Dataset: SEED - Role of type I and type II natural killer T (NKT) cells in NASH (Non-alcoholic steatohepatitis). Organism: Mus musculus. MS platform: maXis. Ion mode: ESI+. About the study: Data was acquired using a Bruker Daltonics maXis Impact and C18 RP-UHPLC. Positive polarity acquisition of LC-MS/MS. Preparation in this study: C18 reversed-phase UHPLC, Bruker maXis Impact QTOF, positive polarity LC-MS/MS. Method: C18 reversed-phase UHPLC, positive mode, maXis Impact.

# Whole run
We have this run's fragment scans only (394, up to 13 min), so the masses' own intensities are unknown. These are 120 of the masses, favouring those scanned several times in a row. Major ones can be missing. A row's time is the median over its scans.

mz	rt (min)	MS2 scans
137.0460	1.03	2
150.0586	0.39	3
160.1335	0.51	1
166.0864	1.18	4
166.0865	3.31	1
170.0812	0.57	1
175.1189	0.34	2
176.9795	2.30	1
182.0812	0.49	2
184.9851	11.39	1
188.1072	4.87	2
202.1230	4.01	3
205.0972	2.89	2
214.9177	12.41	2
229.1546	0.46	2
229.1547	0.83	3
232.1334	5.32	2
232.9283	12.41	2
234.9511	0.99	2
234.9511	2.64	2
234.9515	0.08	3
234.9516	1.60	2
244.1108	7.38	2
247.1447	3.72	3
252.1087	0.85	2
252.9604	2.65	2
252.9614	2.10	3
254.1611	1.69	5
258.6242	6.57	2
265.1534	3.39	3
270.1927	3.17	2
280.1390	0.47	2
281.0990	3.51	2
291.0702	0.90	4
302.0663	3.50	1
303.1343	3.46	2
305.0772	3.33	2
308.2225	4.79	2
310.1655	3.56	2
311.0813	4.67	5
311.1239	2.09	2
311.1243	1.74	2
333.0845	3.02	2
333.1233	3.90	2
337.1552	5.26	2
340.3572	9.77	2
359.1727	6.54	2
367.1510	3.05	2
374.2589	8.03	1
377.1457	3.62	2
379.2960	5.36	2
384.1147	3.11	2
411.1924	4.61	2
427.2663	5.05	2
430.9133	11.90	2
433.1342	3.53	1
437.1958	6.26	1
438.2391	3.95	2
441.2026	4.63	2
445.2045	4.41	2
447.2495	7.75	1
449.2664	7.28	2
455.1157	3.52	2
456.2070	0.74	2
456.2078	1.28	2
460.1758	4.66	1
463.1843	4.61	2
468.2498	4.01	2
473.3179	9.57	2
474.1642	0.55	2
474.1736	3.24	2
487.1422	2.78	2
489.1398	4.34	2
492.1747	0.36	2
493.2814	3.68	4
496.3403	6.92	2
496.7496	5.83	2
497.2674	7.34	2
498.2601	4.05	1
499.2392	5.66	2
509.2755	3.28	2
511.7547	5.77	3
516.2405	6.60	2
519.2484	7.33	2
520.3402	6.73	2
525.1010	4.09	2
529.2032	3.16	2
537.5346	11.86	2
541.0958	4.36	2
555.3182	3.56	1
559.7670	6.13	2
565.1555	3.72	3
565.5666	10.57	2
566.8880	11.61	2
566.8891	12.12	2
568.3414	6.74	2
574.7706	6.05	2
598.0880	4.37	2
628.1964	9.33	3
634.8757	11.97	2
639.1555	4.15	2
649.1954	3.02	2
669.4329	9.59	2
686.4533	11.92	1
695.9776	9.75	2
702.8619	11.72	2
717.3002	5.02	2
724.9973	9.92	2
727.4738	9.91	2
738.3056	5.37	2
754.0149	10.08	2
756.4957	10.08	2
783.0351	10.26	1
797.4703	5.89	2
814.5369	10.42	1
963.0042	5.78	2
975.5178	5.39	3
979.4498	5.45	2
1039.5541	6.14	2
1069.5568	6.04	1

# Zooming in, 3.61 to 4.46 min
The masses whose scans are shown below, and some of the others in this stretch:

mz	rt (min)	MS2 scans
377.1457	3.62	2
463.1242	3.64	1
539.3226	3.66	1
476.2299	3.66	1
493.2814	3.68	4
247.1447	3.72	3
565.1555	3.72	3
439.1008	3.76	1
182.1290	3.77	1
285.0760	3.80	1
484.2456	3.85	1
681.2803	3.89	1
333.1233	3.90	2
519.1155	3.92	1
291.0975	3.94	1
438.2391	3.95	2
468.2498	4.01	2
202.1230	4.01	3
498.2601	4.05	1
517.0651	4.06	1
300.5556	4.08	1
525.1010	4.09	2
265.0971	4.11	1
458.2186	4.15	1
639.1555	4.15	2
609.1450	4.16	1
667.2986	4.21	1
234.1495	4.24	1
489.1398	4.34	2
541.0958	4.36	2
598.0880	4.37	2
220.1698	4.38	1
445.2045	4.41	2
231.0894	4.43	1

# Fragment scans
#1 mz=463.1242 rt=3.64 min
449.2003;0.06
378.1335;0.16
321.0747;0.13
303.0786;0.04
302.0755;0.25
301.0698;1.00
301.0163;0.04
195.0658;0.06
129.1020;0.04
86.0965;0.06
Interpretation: Ion formula C22H23O11+; adduct and structure open.

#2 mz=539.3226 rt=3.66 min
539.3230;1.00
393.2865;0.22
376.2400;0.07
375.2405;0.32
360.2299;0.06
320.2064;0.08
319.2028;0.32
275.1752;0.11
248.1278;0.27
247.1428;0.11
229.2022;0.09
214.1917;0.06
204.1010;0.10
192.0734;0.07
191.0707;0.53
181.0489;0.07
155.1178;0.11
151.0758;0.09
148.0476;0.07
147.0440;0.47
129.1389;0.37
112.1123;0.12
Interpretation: Ion C30H43N4O5+, likely [M+H]+ of C30H42N4O5; structure open.
Candidates for C30H42N4O5 [M+H]+, with the chance of each:
- COc1ccc(C=CC(=O)N2CCCCNCCCNC(c3ccc(O)cc3)CC(=O)NCCC2)cc1OC (in silico): 0.13
- something else: 0.87
Peak formulas, by exact mass:
- 112.1123: C7H14N+
- 129.1389: C7H17N2+
- 147.0440: C9H7O2+
- 151.0758: C9H11O2+
- 155.1178: C8H15N2O+
- 191.0707: C11H11O3+
- 204.1010: C10H12N4O+•
- 214.1917: C11H24N3O+
- 229.2022: C11H25N4O+
- 248.1278: C14H18NO3+
- 275.1752: C16H23N2O2+
- 319.2028: C18H27N2O3+
- 360.2299: C22H32O4+•
- 375.2405: C20H31N4O3+
- 393.2865: C21H37N4O3+
- 539.3230: C30H43N4O5+ (precursor)

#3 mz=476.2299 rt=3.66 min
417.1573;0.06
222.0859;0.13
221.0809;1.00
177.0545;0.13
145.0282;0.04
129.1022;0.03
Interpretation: Best ion formula, uncertain: C25H34NO8+.
Peak formulas, by exact mass:
- 145.0282: C9H5O2+
- 177.0545: C10H9O3+
- 221.0809: C12H13O4+

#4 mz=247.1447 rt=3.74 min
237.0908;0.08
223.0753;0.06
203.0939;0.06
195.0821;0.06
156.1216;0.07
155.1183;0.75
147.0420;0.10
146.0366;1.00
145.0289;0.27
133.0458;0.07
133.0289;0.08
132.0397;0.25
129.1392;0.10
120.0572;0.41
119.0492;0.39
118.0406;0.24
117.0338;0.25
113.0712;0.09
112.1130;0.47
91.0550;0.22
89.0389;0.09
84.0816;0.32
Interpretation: Fragments with one fitting formula: 155.1183 C8H15N2O+, 113.0712 C5H9N2O+, 89.0389 C7H5+.

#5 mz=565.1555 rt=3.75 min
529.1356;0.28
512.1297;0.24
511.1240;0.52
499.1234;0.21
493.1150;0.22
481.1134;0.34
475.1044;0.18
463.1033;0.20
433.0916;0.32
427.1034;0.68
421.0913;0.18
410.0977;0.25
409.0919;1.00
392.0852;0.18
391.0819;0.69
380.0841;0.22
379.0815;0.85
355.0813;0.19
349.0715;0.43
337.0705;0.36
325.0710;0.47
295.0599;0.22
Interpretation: Ion formula C26H29O14+; adduct and structure open. Likely class: Flavonoids.
Peak formulas, by exact mass:
- 295.0599: C17H11O5+
- 325.0710: C18H13O6+
- 337.0705: C19H13O6+
- 355.0813: C19H15O7+
- 421.0913: C23H17O8+
- 427.1034: C22H19O9+
- 433.0916: C24H17O8+
- 463.1033: C25H19O9+
- 475.1044: C26H19O9+
- 481.1134: C25H21O10+
- 493.1150: C26H21O10+
- 499.1234: C25H23O11+
- 511.1240: C26H23O11+
- 529.1356: C26H25O12+

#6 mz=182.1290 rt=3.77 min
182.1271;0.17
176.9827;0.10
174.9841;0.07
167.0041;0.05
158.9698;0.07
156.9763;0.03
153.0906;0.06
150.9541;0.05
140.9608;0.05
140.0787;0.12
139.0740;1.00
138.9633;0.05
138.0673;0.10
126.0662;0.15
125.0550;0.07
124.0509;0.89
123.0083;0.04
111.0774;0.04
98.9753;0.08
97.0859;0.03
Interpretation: Best ion formula, uncertain: C9H16N3O+. The call may need more than this one scan.
Peak formulas, by exact mass:
- 124.0509: C5H6N3O+
- 126.0662: C5H8N3O+
- 138.0673: C6H8N3O+
- 139.0740: C6H9N3O+•
- 182.1271: C9H16N3O+ (precursor)

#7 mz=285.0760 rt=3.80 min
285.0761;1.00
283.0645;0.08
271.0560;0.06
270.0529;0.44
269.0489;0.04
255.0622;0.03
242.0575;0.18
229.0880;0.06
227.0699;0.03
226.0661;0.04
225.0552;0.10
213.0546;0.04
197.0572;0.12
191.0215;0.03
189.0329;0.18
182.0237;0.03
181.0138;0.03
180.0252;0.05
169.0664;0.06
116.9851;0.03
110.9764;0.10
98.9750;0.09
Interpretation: Tentatively Glycitein, COc1cc2c(=O)c(-c3ccc(O)cc3)coc2cc1O or a related isomer (C16H12O5, [M+H]+).
Peak formulas, by exact mass:
- 181.0138: C8H5O5+
- 213.0546: C13H9O3+
- 225.0552: C14H9O3+
- 227.0699: C14H11O3+
- 242.0575: C14H10O4+•
- 270.0529: C15H10O5+•
- 285.0761: C16H13O5+ (precursor)

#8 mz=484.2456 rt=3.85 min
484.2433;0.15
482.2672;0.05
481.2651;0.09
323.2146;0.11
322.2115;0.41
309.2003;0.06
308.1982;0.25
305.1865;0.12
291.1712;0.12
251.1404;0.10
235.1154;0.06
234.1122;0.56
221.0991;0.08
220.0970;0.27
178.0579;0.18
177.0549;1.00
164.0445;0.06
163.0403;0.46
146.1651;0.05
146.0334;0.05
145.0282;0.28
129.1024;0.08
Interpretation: Ion formula C26H34N3O6+; adduct and structure open.
Peak formulas, by exact mass:
- 129.1024: C6H13N2O+
- 145.0282: C9H5O2+
- 146.1651: C7H20N3+
- 177.0549: C10H9O3+
- 220.0970: C12H14NO3+
- 234.1122: C13H16NO3+
- 291.1712: C16H23N2O3+
- 305.1865: C17H25N2O3+
- 308.1982: C16H26N3O3+
- 484.2433: C26H34N3O6+ (precursor)

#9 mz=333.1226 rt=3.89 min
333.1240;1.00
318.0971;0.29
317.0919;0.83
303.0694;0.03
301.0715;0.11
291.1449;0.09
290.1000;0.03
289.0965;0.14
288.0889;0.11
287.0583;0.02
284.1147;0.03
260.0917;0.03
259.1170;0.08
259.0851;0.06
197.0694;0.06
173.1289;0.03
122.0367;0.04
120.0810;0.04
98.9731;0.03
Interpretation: Ion C20H17N2O3+, likely [M+H]+ of C20H16N2O3; structure open.
Peak formulas, by exact mass:
- 120.0810: C8H10N+
- 288.0889: C18H12N2O2+•
- 317.0919: C19H13N2O3+
- 333.1240: C20H17N2O3+ (precursor)

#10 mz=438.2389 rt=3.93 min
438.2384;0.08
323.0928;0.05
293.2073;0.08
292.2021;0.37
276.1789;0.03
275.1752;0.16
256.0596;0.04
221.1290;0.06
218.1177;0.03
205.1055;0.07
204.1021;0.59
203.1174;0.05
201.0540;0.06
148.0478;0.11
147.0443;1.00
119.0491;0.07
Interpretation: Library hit: Dicoumaroyl Spermidine; C25H31N3O4; [M+H]+; C(CCNCCCNC(=O)C=Cc1ccc(O)cc1)CNC(=O)C=Cc1ccc(O)cc1. Regioisomers cannot be ruled out by MS2.
Peak formulas, by exact mass:
- 119.0491: C8H7O+ from *C=Cc1ccc(O)cc1
- 147.0443: C9H7O2+ coumaroyl acylium
- 203.1174: C12H15N2O+
- 204.1021: C12H14NO2+ from *CCCNC(=O)C=Cc1ccc(O)cc1
- 221.1290: C12H17N2O2+ from *NCCCNC(=O)C=Cc1ccc(O)cc1
- 275.1752: C16H23N2O2+
- 292.2021: C16H26N3O2+
- 438.2384: C25H32N3O4+ (precursor)

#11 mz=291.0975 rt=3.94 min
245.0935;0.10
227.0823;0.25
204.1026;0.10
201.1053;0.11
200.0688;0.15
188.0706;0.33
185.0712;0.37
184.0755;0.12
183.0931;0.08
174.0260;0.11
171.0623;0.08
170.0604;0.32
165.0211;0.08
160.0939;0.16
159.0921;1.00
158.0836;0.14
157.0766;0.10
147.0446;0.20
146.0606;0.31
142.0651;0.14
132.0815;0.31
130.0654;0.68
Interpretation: [M+H]+ of C14H14N2O5; best candidate, uncertain: Malonyltryptophan, O=C(O)CC(=O)NC(Cc1c[nH]c2ccccc12)C(=O)O.
Candidates for C14H14N2O5 [M+H]+, with the chance of each:
- Malonyltryptophan, O=C(O)CC(=O)NC(Cc1c[nH]c2ccccc12)C(=O)O: 0.65
- something else: 0.35
Peak formulas, by exact mass:
- 130.0654: C9H8N+
- 132.0815: C9H10N+
- 142.0651: C10H8N+
- 146.0606: C9H8NO+
- 147.0446: C9H7O2+
- 157.0766: C10H9N2+
- 158.0836: C10H10N2+•
- 159.0921: C10H11N2+
- 170.0604: C11H8NO+
- 184.0755: C12H10NO+
- 185.0712: C11H9N2O+
- 188.0706: C11H10NO2+
- 200.0688: C9H12O5+•
- 204.1026: C12H14NO2+
- 227.0823: C13H11N2O2+

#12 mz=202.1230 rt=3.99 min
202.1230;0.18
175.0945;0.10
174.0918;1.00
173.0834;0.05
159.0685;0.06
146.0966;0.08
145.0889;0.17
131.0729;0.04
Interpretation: [M+H]+ of C13H15NO; best candidate, uncertain: 6-ethoxy-2,4-dimethylquinoline, CCOc1ccc2nc(C)cc(C)c2c1.
Candidates for C13H15NO [M+H]+, with the chance of each:
- 6-ethoxy-2,4-dimethylquinoline, CCOc1ccc2nc(C)cc(C)c2c1: 0.68
- something else: 0.32
Peak formulas, by exact mass:
- 145.0889: C10H11N+•
- 146.0966: C10H12N+
- 174.0918: C11H12NO+
- 202.1230: C13H16NO+ (precursor)

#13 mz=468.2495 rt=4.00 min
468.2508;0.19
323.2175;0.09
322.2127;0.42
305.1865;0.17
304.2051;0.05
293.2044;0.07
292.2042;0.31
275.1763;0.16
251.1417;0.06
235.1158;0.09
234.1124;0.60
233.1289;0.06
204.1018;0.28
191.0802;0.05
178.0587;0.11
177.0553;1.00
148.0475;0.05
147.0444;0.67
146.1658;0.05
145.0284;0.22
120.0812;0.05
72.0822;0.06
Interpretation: Tentatively COc1cc(C=CC(=O)NCCCCN(CCCN)C(=O)C=Cc2ccc(O)cc2)ccc1O or a related isomer (C26H33N3O5, [M+H]+).
Candidates for C26H33N3O5 [M+H]+, with the chance of each:
- COc1cc(C=CC(=O)NCCCCN(CCCN)C(=O)C=Cc2ccc(O)cc2)ccc1O: 0.12
- COc1cc(C=CC(=O)NCCCCNCCCNC(=O)C=Cc2ccc(O)cc2)ccc1O: 0.11
- COc1cc(C=CC(=O)N(CCCCN)CCCNC(=O)C=Cc2ccc(O)cc2)ccc1O: 0.10
- COc1cc(C=CC(=O)NCCCNCCCCNC(=O)C=Cc2ccc(O)cc2)ccc1O: 0.05
- something else: 0.62
Peak formulas, by exact mass:
- 120.0812: C8H10N+
- 145.0284: C9H5O2+
- 146.1658: C7H20N3+
- 147.0444: C9H7O2+
- 177.0553: C10H9O3+
- 204.1018: C12H14NO2+
- 233.1289: C13H17N2O2+
- 234.1124: C13H16NO3+
- 275.1763: C16H23N2O2+
- 292.2042: C18H28O3+•
- 305.1865: C17H25N2O3+
- 322.2127: C17H28N3O3+
- 468.2508: C26H34N3O5+ (precursor)

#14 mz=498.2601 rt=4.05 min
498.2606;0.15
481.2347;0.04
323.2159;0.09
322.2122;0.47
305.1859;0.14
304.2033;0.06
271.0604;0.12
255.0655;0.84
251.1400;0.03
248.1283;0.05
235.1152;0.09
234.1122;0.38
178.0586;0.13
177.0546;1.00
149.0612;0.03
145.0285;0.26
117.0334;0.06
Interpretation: Ion C27H36N3O6+, likely [M+H]+ of C27H35N3O6; structure open.
Candidates for C27H35N3O6 [M+H]+, with the chance of each:
- Di-feruloyl-spermidine, COc1cc(C=CC(=O)NCCCCNCCCNC(=O)C=Cc2ccc(O)c(OC)c2)ccc1O: 0.18
- COc1cc(C=CC(=O)NCCCN(CCCCN)C(=O)C=Cc2ccc(O)c(OC)c2)ccc1O: 0.12
- COc1cc(C=CC(=O)NCCCCN(CCCN)C(=O)C=Cc2ccc(O)c(OC)c2)ccc1O: 0.05
- something else: 0.65
Peak formulas, by exact mass:
- 117.0334: C8H5O+
- 145.0285: C9H5O2+
- 177.0546: C10H9O3+
- 234.1122: C13H16NO3+
- 248.1283: C14H18NO3+
- 255.0655: C15H11O4+
- 271.0604: C15H11O5+
- 305.1859: C17H25N2O3+
- 322.2122: C17H28N3O3+
- 498.2606: C27H36N3O6+ (precursor)

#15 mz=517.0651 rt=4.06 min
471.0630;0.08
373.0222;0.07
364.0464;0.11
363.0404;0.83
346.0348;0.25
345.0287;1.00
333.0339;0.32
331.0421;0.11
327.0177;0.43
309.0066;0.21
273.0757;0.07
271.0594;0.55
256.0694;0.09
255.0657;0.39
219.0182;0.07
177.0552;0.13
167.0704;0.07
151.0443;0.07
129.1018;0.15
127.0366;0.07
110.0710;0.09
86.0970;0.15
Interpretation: Fragments with one fitting formula: 110.0710 C5H8N3+, 86.0970 C5H12N+.

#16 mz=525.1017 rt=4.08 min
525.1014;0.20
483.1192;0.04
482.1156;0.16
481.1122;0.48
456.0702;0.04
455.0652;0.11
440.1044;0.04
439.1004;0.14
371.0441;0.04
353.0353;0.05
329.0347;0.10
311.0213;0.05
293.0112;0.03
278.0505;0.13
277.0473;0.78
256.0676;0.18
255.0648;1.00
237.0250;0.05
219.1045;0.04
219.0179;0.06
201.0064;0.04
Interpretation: [M+Na]+ of C24H22O12; probably Malonyldaidzin, O=C(O)CC(=O)OCC1OC(Oc2ccc3c(=O)c(-c4ccc(O)cc4)coc3c2)C(O)C(O)C1O or a near isomer.
Candidates for C24H22O12 [M+Na]+, with the chance of each:
- Malonyldaidzin, O=C(O)CC(=O)OCC1OC(Oc2ccc3c(=O)c(-c4ccc(O)cc4)coc3c2)C(O)C(O)C1O: 0.42
- O=C(O)CC(=O)OCC1OC(Oc2cc(O)c3c(=O)c(-c4ccccc4)coc3c2)C(O)C(O)C1O: 0.07
- something else: 0.51
Peak formulas, by exact mass:
- 237.0250: C7H9O9+
- 255.0648: C15H11O4+
- 277.0473: C15H10NaO4+
- 439.1004: C21H20NaO9+
- 481.1122: C23H22NaO10+
- 525.1014: C24H22NaO12+ (precursor)

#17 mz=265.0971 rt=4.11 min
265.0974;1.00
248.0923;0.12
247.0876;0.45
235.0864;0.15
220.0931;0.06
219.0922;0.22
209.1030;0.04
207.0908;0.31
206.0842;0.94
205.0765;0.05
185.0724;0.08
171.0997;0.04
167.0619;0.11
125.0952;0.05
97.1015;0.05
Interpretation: Likely Perlolyrine, OCc1ccc(-c2nccc3c2[nH]c2ccccc23)o1 (C16H12N2O2, [M+H]+).
Candidates for C16H12N2O2 [M+H]+, with the chance of each:
- Perlolyrine, OCc1ccc(-c2nccc3c2[nH]c2ccccc23)o1: 0.74
- something else: 0.26
Peak formulas, by exact mass:
- 205.0765: C14H9N2+
- 206.0842: C14H10N2+•
- 219.0922: C15H11N2+
- 235.0864: C15H11N2O+
- 247.0876: C16H11N2O+
- 265.0974: C16H13N2O2+ (precursor)

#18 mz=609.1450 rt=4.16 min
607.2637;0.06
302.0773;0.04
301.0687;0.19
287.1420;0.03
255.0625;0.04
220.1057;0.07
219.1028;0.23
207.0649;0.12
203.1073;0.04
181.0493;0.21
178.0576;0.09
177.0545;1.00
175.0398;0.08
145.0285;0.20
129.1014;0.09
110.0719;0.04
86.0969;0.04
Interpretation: Best ion formula, uncertain: C27H29O16+.
Peak formulas, by exact mass:
- 145.0285: C9H5O2+
- 175.0398: C10H7O3+
- 177.0545: C10H9O3+
- 181.0493: C9H9O4+
- 207.0649: C11H11O4+
- 219.1028: C13H15O3+

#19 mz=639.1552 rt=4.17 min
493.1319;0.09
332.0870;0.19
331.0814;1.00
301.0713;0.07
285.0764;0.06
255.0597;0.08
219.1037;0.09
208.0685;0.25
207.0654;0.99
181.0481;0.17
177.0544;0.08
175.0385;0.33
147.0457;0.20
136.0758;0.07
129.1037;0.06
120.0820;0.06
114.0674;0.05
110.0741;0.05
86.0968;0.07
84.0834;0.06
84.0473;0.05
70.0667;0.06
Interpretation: Ion C28H31O17+, likely [M+H]+ of C28H30O17; structure open. A better scan would help confirm this.
Peak formulas, by exact mass:
- 175.0385: C10H7O3+
- 177.0544: C10H9O3+
- 207.0654: C11H11O4+
- 285.0764: C16H13O5+
- 301.0713: C16H13O6+
- 331.0814: C17H15O7+

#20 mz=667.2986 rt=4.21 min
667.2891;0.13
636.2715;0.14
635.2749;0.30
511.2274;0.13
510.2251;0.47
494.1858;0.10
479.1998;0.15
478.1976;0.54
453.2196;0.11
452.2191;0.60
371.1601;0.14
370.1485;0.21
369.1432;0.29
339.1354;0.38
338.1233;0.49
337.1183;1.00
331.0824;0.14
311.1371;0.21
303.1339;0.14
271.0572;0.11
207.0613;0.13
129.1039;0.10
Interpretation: Ion C34H43N4O10+, likely [M+H]+ of C34H42N4O10; structure open.
Candidates for C34H42N4O10 [M+H]+, with the chance of each:
- COC(=O)C1C(=O)c2c([nH]c(CC3NC(=O)C(C)=C3CCO)c2C)C1c1[nH]c(CC2NC(=O)C(C(O)CO)=C2C)c(C)c1CCC(=O)O (in silico): 0.16
- something else: 0.84
Peak formulas, by exact mass:
- 207.0613: C6H11N2O6+
- 271.0572: C10H11N2O7+
- 303.1339: C16H19N2O4+
- 311.1371: C15H21NO6+•
- 337.1183: C19H17N2O4+
- 339.1354: C19H19N2O4+
- 369.1432: C17H23NO8+•
- 370.1485: C15H22N4O7+•
- 371.1601: C20H23N2O5+
- 452.2191: C25H30N3O5+
- 478.1976: C26H28N3O6+
- 510.2251: C27H32N3O7+

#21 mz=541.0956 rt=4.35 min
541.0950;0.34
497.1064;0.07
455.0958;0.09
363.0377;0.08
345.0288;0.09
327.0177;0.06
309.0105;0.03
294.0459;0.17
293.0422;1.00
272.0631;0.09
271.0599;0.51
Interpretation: [M+Na]+ of C24H22O13; probably Malonylgenistin, O=C(O)CC(=O)OCC1OC(Oc2cc(O)c3c(=O)c(-c4ccc(O)cc4)coc3c2)C(O)C(O)C1O or a near isomer.
Candidates for C24H22O13 [M+Na]+, with the chance of each:
- Malonylgenistin, O=C(O)CC(=O)OCC1OC(Oc2cc(O)c3c(=O)c(-c4ccc(O)cc4)coc3c2)C(O)C(O)C1O: 0.23
- O=C(O)CC(=O)OCC1OC(Oc2cc(O)c3c(=O)cc(-c4ccc(O)cc4)oc3c2)C(O)C(O)C1O: 0.16
- something else: 0.61
Peak formulas, by exact mass:
- 271.0599: C15H11O5+
- 293.0422: C15H10NaO5+
- 455.0958: C21H20NaO10+
- 497.1064: C23H22NaO11+
- 541.0950: C24H22NaO13+ (precursor)

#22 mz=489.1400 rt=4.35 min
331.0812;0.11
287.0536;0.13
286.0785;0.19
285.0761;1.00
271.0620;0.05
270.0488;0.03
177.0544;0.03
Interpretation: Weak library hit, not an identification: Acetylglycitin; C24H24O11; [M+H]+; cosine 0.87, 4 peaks.

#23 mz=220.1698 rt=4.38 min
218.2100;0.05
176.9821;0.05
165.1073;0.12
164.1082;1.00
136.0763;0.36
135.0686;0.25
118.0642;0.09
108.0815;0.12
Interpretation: Best ion formula, uncertain: C14H22NO+. The call may need more than this one scan.
Peak formulas, by exact mass:
- 108.0815: C7H10N+
- 135.0686: C8H9NO+•
- 136.0763: C8H10NO+
- 164.1082: C10H14NO+

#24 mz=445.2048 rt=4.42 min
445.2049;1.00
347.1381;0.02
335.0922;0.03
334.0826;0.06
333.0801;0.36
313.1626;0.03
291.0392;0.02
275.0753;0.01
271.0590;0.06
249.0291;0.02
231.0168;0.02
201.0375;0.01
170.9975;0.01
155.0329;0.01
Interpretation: Tentatively 1-Octen-3-yl primeveroside, C=CC(CCCCC)OC1OC(COC2OCC(O)C(O)C2O)C(O)C(O)C1O or a related isomer (C19H34O10, [M+Na]+). A better scan would help confirm this.
Candidates for C19H34O10 [M+Na]+, with the chance of each:
- 1-Octen-3-yl primeveroside, C=CC(CCCCC)OC1OC(COC2OCC(O)C(O)C2O)C(O)C(O)C1O: 0.31
- something else: 0.69
Peak formulas, by exact mass:
- 313.1626: C14H26NaO6+
- 333.0801: C11H18NaO10+
- 445.2049: C19H34NaO10+ (precursor)

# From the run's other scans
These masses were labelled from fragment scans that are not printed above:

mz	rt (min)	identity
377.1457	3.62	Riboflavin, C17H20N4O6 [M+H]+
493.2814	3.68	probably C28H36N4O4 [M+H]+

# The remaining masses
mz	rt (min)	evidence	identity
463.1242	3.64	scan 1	probably C22H23O11+
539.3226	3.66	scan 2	probably C30H42N4O5 [M+H]+
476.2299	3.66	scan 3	tentatively C25H34NO8+
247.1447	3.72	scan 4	no label
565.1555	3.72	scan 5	C26H29O14+
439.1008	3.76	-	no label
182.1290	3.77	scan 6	tentatively C9H16N3O+
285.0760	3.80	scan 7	tentatively Glycitein or an isomer, C16H12O5 [M+H]+
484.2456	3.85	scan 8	C26H34N3O6+
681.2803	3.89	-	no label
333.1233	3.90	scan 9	probably C20H16N2O3 [M+H]+
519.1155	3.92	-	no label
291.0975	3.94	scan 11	tentatively Malonyltryptophan, C14H14N2O5 [M+H]+
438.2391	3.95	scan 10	putatively Dicoumaroyl Spermidine, C25H31N3O4 [M+H]+
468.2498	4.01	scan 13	tentatively COc1cc(C=CC(=O)NCCCCN(CCCN)C(=O)C=Cc2ccc(O)cc2)ccc1O or an isomer, C26H33N3O5 [M+H]+
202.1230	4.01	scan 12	tentatively 6-ethoxy-2,4-dimethylquinoline, C13H15NO [M+H]+
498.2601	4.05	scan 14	probably C27H35N3O6 [M+H]+
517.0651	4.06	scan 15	no label
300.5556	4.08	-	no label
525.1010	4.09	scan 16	likely Malonyldaidzin or an isomer, C24H22O12 [M+Na]+
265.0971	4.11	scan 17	likely Perlolyrine, C16H12N2O2 [M+H]+
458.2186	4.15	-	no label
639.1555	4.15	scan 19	probably C28H30O17 [M+H]+
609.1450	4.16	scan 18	tentatively C27H29O16+
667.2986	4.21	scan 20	probably C34H42N4O10 [M+H]+
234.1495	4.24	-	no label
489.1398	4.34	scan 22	no label
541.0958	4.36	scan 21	likely Malonylgenistin or an isomer, C24H22O13 [M+Na]+
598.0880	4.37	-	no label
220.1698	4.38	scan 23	tentatively C14H22NO+
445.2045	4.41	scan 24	tentatively 1-Octen-3-yl primeveroside or an isomer, C19H34O10 [M+Na]+
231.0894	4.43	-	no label